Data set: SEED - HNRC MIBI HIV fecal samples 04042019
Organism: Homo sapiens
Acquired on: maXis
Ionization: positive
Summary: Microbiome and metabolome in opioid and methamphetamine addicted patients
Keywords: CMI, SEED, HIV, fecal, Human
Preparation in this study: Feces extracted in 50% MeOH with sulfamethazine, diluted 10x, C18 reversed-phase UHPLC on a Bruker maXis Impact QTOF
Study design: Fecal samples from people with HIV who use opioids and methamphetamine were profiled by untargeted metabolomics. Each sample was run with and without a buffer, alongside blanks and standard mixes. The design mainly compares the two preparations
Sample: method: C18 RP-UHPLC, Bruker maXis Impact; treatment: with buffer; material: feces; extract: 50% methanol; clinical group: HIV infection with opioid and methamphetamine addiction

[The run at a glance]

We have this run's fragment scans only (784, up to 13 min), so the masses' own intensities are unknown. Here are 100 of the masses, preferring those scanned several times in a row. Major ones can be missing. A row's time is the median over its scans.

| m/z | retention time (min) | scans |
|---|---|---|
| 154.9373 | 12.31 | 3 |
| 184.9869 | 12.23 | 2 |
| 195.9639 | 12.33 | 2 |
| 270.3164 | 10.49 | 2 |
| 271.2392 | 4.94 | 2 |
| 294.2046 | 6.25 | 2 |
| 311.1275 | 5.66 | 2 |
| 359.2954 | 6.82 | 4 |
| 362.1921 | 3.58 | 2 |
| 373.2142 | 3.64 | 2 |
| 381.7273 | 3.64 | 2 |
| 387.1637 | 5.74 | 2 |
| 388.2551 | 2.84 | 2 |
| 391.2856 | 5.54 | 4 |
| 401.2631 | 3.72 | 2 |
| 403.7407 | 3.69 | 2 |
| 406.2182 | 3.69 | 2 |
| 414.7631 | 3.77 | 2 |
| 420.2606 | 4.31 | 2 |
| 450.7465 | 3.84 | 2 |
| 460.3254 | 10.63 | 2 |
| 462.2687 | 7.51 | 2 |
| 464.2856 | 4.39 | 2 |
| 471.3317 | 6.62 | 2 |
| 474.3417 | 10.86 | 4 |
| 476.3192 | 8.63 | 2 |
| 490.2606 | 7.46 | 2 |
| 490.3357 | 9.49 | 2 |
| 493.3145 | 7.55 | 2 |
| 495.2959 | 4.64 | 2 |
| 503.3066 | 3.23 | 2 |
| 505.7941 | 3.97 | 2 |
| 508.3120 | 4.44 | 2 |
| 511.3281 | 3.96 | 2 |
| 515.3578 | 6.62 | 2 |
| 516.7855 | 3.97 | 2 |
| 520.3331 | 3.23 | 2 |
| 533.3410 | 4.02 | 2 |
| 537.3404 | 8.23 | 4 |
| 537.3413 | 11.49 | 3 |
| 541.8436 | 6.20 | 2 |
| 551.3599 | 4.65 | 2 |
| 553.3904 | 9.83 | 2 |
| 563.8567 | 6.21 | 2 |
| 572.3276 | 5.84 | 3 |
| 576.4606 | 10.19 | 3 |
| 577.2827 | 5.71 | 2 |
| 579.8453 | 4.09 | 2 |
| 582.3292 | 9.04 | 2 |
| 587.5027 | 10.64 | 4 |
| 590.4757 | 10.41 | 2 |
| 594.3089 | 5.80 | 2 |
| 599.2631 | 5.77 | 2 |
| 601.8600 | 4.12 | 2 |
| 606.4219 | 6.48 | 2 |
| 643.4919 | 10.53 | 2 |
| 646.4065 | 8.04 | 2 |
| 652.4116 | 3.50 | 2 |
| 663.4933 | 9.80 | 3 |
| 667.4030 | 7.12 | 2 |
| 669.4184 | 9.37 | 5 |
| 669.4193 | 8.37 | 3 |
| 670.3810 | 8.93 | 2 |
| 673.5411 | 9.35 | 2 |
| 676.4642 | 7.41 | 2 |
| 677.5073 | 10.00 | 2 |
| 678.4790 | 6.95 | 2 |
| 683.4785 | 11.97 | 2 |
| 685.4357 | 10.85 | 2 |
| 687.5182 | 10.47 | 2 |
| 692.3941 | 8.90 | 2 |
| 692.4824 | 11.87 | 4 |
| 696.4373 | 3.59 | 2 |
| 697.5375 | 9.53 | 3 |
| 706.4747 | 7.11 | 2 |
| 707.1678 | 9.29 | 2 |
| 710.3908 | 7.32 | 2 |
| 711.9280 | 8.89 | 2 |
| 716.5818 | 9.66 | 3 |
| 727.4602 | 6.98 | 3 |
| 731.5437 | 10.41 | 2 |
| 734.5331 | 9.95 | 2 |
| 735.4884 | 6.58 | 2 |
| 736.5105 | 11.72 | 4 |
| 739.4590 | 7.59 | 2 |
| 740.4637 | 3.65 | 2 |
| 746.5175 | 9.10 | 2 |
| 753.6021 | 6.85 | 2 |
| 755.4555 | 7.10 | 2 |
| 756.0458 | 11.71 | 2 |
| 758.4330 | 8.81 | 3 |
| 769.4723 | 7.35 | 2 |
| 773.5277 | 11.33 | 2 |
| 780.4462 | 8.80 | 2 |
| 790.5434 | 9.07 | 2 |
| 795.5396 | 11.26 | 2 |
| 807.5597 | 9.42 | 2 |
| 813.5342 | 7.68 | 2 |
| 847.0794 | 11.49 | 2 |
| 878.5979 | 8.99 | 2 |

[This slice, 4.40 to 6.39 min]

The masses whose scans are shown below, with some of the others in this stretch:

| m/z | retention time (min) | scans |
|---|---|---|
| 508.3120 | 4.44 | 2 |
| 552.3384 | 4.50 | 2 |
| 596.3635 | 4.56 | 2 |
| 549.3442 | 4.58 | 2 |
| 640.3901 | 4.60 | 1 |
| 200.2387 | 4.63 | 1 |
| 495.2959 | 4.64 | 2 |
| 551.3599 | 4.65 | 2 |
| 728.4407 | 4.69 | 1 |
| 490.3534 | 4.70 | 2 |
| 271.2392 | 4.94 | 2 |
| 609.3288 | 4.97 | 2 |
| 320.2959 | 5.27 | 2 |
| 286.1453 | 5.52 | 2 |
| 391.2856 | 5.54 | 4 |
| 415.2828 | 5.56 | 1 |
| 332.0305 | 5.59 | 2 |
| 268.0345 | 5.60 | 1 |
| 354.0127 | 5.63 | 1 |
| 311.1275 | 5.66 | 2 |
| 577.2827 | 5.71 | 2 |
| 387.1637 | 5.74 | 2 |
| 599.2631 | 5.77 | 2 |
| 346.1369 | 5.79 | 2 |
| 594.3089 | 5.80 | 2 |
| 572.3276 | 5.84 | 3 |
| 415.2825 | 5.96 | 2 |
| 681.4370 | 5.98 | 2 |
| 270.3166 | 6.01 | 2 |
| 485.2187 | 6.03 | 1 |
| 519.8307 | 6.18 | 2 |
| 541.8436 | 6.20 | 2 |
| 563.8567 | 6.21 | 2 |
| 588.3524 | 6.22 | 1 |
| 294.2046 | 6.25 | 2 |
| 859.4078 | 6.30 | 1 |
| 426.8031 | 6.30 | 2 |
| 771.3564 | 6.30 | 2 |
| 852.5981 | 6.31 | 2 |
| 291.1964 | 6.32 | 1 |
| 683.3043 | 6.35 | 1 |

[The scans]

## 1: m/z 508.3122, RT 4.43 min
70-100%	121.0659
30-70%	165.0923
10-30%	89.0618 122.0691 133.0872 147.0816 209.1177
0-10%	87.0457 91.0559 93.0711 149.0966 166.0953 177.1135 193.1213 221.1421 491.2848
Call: [M+NH4]+ of C24H42O10, probably OCCOCCOCCOCCOCCOCCOCCOCCOCCOc1ccccc1. Estimated probability 0.75. Likely class: Phenol ethers.
Chance of each structure for C24H42O10 [M+NH4]+:
  OCCOCCOCCOCCOCCOCCOCCOCCOCCOc1ccccc1: 0.75
  other: 0.25
Assigned peaks:
  209.1177: C12H17O3+ (*CCOCCOCCOc1ccccc1)
  177.1135: C8H17O4+ (*CCOCCOCCOCCO)
  165.0923: C10H13O2+ (*CCOCCOc1ccccc1)
  149.0966: C10H13O+
  147.0816: C10H11O+
  121.0659: C8H9O+ (*CCOc1ccccc1)
  93.0711: C7H9+

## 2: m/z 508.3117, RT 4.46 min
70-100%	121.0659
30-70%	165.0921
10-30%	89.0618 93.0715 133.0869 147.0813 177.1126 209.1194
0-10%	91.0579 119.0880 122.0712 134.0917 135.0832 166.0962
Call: [M+NH4]+ of C24H42O10, probably OCCOCCOCCOCCOCCOCCOCCOCCOCCOc1ccccc1. Estimated probability 0.75. Likely class: Phenol ethers.
Chance of each structure for C24H42O10 [M+NH4]+:
  OCCOCCOCCOCCOCCOCCOCCOCCOCCOc1ccccc1: 0.75
  other: 0.25
Assigned peaks:
  209.1194: C12H17O3+ (*CCOCCOCCOc1ccccc1)
  177.1126: C8H17O4+ (*CCOCCOCCOCCO)
  165.0921: C10H13O2+ (*CCOCCOc1ccccc1)
  147.0813: C10H11O+
  121.0659: C8H9O+ (*CCOc1ccccc1)
  93.0715: C7H9+

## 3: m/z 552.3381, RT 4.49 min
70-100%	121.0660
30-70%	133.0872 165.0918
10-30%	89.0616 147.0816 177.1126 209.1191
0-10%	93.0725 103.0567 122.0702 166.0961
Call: [M+NH4]+ of C26H46O11, probably OCCOCCOCCOCCOCCOCCOCCOCCOCCOCCOc1ccccc1. Estimated probability 0.73. Likely class: Phenol ethers.
Chance of each structure for C26H46O11 [M+NH4]+:
  OCCOCCOCCOCCOCCOCCOCCOCCOCCOCCOc1ccccc1: 0.73
  other: 0.27
Assigned peaks:
  209.1191: C12H17O3+ (*CCOCCOCCOc1ccccc1)
  177.1126: C8H17O4+ (*CCOCCOCCOCCO)
  165.0918: C10H13O2+ (*CCOCCOc1ccccc1)
  147.0816: C10H11O+
  121.0660: C8H9O+ (*CCOc1ccccc1)

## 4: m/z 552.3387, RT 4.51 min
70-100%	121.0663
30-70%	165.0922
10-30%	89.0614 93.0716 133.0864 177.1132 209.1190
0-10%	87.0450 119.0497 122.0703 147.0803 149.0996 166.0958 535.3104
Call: [M+NH4]+ of C26H46O11, probably OCCOCCOCCOCCOCCOCCOCCOCCOCCOCCOc1ccccc1. Estimated probability 0.73. Likely class: Phenol ethers.
Chance of each structure for C26H46O11 [M+NH4]+:
  OCCOCCOCCOCCOCCOCCOCCOCCOCCOCCOc1ccccc1: 0.73
  other: 0.27
Assigned peaks:
  209.1190: C12H17O3+ (*CCOCCOCCOc1ccccc1)
  177.1132: C8H17O4+ (*CCOCCOCCOCCO)
  165.0922: C10H13O2+ (*CCOCCOc1ccccc1)
  121.0663: C8H9O+ (*CCOc1ccccc1)
  93.0716: C7H9+
  89.0614: C4H9O2+ (*CCOCCO)
  87.0450: C4H7O2+

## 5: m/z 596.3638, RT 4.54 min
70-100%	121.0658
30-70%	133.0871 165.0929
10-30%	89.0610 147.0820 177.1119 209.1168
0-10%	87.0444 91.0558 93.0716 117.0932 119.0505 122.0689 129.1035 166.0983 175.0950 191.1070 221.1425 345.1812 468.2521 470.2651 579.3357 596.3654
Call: [M+NH4]+ of C28H50O12, probably OCCOCCOCCOCCOCCOCCOCCOCCOCCOCCOCCOc1ccccc1. Estimated probability 0.75. Likely class: Phenol ethers.
Chance of each structure for C28H50O12 [M+NH4]+:
  OCCOCCOCCOCCOCCOCCOCCOCCOCCOCCOCCOc1ccccc1: 0.75
  other: 0.25
Assigned peaks:
  596.3654: precursor
  470.2651: C20H40NO11+
  191.1070: C12H15O2+
  165.0929: C10H13O2+ (*CCOCCOc1ccccc1)
  147.0820: C10H11O+
  121.0658: C8H9O+ (*CCOc1ccccc1)
  119.0505: C8H7O+
  93.0716: C7H9+
  91.0558: C7H7+
  89.0610: C4H9O2+ (*CCOCCO)

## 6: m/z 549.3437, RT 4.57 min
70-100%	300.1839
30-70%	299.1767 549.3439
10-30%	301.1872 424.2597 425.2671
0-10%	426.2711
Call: C32H45N4O4+; most likely C32H44N4O4 as [M+H]+. No structure assigned. Estimated probability 0.88. Likely class: Tetrapyrroles and derivatives. This scan alone may not settle the call.
Assigned peaks:
  549.3439: precursor
  300.1839: C18H24N2O2+•
  299.1767: C18H23N2O2+

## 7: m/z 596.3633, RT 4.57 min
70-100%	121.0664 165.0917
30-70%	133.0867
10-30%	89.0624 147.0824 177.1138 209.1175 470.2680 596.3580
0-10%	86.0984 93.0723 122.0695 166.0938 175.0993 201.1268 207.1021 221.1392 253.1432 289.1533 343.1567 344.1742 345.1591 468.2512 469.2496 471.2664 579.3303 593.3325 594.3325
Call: [M+NH4]+ of C28H50O12, probably OCCOCCOCCOCCOCCOCCOCCOCCOCCOCCOCCOc1ccccc1. Estimated probability 0.71.
Chance of each structure for C28H50O12 [M+NH4]+:
  OCCOCCOCCOCCOCCOCCOCCOCCOCCOCCOCCOc1ccccc1: 0.71
  other: 0.29
Assigned peaks:
  209.1175: C12H17O3+ (*CCOCCOCCOc1ccccc1)
  207.1021: C12H15O3+
  177.1138: C8H17O4+ (*CCOCCOCCOCCO)
  165.0917: C10H13O2+ (*CCOCCOc1ccccc1)
  147.0824: C10H11O+
  121.0664: C8H9O+ (*CCOc1ccccc1)

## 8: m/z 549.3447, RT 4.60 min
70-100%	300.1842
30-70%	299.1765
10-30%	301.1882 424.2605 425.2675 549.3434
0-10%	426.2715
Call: C32H45N4O4+; most likely C32H44N4O4 as [M+H]+. No structure assigned. Estimated probability 0.88. Likely class: Tetrapyrroles and derivatives. This scan alone may not settle the call.
Assigned peaks:
  549.3434: precursor
  424.2605: C25H34N3O3+
  300.1842: C18H24N2O2+•
  299.1765: C18H23N2O2+

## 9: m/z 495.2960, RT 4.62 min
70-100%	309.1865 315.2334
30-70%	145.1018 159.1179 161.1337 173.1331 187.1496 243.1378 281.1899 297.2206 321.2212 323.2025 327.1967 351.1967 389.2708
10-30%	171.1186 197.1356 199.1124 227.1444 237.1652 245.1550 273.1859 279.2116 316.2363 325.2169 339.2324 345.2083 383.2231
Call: Losses from the precursor: C6H12O6 to 315.2334. By mass alone: 173.1331 C13H17+, 171.1186 C13H15+, 161.1337 C12H17+, 159.1179 C12H15+, 145.1018 C11H13+. No formula scored well. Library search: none.

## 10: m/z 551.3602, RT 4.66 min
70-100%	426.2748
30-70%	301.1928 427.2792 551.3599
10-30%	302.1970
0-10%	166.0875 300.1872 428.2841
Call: Best ion formula, uncertain: C32H47N4O4+.

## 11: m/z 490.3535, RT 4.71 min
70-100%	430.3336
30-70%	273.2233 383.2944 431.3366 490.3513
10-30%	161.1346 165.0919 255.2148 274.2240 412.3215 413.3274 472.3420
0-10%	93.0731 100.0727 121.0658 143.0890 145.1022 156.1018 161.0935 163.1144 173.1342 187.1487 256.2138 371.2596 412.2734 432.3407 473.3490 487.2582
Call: Losses from the precursor: C2H4O2 to 430.3336. By mass alone: 161.1346 C12H17+. No formula scored well. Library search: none.

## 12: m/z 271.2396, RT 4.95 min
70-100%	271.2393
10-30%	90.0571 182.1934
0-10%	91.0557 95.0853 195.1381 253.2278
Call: Best ion formula, uncertain: C15H31N2O2+. This scan alone may not settle the call.

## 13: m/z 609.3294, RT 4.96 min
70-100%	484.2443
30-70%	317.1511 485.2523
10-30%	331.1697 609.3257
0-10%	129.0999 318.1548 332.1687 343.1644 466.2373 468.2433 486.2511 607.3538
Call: Best ion formula, uncertain: C33H45N4O7+. This scan alone may not settle the call.

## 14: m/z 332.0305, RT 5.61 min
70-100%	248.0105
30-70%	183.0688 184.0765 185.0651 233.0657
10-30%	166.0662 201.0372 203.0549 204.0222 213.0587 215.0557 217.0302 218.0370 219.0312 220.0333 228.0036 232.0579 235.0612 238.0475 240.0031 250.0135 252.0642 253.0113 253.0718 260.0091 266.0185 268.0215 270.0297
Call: Losses from the precursor: HPO3 to 252.0642. No formula scored well. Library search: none. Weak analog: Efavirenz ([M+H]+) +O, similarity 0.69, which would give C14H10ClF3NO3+.

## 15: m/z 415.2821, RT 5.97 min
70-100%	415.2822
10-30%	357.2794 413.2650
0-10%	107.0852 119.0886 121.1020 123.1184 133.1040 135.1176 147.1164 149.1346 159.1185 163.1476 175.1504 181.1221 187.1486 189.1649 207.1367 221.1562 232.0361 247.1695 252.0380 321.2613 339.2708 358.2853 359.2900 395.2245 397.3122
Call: Ion formula C24H40NaO4+; adduct and structure open. Estimated probability 1.00.
Assigned peaks:
  415.2822: precursor
  339.2708: C24H35O+
  321.2613: C24H33+
  221.1562: C14H21O2+
  207.1367: C11H20NaO2+
  189.1649: C14H21+
  187.1486: C14H19+
  181.1221: C9H18NaO2+
  175.1504: C13H19+
  159.1185: C12H15+
  149.1346: C11H17+
  135.1176: C10H15+
  123.1184: C9H15+
  121.1020: C9H13+

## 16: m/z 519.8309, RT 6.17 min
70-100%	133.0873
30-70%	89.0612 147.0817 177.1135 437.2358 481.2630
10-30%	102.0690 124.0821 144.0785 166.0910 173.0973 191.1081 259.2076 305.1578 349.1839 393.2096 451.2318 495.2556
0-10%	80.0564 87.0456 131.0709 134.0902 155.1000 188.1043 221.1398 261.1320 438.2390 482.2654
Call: By mass alone: 89.0612 C4H9O2+, 87.0456 C4H7O2+. No formula scored well. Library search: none.

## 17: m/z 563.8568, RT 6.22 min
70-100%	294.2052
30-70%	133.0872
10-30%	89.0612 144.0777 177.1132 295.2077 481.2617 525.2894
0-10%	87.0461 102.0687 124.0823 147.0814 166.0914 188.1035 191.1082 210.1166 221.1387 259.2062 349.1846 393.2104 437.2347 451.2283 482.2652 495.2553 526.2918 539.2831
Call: By mass alone: 89.0612 C4H9O2+. No formula scored well. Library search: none.

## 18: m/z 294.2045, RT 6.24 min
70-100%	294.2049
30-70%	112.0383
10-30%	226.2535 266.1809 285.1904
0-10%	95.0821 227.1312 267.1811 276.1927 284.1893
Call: [M+Na]+ of C15H29NO3; probably N-Dodecanoyl-N-methylglycine, CCCCCCCCCCCC(=O)N(C)CC(=O)O or a near isomer.

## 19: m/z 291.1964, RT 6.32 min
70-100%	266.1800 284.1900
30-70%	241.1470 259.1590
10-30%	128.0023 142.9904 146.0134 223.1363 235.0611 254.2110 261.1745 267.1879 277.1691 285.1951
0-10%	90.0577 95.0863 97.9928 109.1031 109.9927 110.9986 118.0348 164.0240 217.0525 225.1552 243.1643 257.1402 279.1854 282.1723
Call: Losses from the precursor: C5H8 to 223.1363. By mass alone: 95.0863 C7H11+. No formula scored well. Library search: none.

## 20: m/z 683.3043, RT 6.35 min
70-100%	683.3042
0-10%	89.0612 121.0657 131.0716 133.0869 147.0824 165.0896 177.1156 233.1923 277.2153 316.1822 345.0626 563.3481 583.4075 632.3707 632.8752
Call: By mass alone: 131.0716 C6H11O3+, 89.0612 C4H9O2+. No formula scored well. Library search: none.

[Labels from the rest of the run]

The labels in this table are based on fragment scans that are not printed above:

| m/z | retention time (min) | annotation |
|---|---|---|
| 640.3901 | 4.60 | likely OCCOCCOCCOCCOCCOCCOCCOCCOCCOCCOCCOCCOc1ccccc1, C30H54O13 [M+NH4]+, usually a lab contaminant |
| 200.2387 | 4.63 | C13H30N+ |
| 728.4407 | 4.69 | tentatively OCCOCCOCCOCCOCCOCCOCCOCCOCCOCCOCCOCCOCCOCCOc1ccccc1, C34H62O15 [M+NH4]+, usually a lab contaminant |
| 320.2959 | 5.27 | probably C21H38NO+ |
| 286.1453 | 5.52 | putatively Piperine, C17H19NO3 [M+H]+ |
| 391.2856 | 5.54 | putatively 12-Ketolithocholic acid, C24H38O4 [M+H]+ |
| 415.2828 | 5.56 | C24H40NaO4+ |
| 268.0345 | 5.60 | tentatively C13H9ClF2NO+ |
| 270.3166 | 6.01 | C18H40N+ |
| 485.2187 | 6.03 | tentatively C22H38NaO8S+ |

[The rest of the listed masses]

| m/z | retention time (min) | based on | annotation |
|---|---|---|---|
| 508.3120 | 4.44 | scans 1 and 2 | likely OCCOCCOCCOCCOCCOCCOCCOCCOCCOc1ccccc1, C24H42O10 [M+NH4]+, usually a lab contaminant |
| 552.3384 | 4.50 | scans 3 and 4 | likely OCCOCCOCCOCCOCCOCCOCCOCCOCCOCCOc1ccccc1, C26H46O11 [M+NH4]+, usually a lab contaminant |
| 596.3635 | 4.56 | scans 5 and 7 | likely OCCOCCOCCOCCOCCOCCOCCOCCOCCOCCOCCOc1ccccc1, C28H50O12 [M+NH4]+, usually a lab contaminant |
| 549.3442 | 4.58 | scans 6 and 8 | probably C32H44N4O4 [M+H]+ |
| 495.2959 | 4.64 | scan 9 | unlabelled |
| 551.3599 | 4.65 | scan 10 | tentatively C32H47N4O4+ |
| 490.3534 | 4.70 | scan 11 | unlabelled |
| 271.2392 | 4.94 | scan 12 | tentatively C15H31N2O2+ |
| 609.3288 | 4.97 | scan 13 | tentatively C33H45N4O7+ |
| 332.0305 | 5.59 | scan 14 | unlabelled |
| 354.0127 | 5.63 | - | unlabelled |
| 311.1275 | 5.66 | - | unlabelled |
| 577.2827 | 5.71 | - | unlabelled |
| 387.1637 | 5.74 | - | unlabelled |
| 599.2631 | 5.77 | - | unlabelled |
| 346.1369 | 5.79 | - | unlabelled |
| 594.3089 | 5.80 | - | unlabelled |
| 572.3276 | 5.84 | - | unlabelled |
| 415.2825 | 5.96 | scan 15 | C24H40NaO4+ |
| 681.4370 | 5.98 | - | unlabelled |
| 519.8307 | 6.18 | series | probably a PEG-type polymer or detergent, one of a series with steps of C2H4O |
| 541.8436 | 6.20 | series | probably a PEG-type polymer or detergent, one of a series with steps of C2H4O |
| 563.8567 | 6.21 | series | probably a PEG-type polymer or detergent, one of a series with steps of C2H4O |
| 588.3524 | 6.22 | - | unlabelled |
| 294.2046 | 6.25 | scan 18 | likely N-Dodecanoyl-N-methylglycine or an isomer, C15H29NO3 [M+Na]+, usually a lab contaminant |
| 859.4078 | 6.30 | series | probably a PEG-type polymer or detergent, one of a series with steps of C2H4O |
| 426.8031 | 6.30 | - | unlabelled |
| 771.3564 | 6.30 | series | probably a PEG-type polymer or detergent, one of a series with steps of C2H4O |
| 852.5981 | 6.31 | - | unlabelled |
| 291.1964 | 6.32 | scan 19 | unlabelled |
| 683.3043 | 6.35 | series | probably a PEG-type polymer or detergent, one of a series with steps of C2H4O |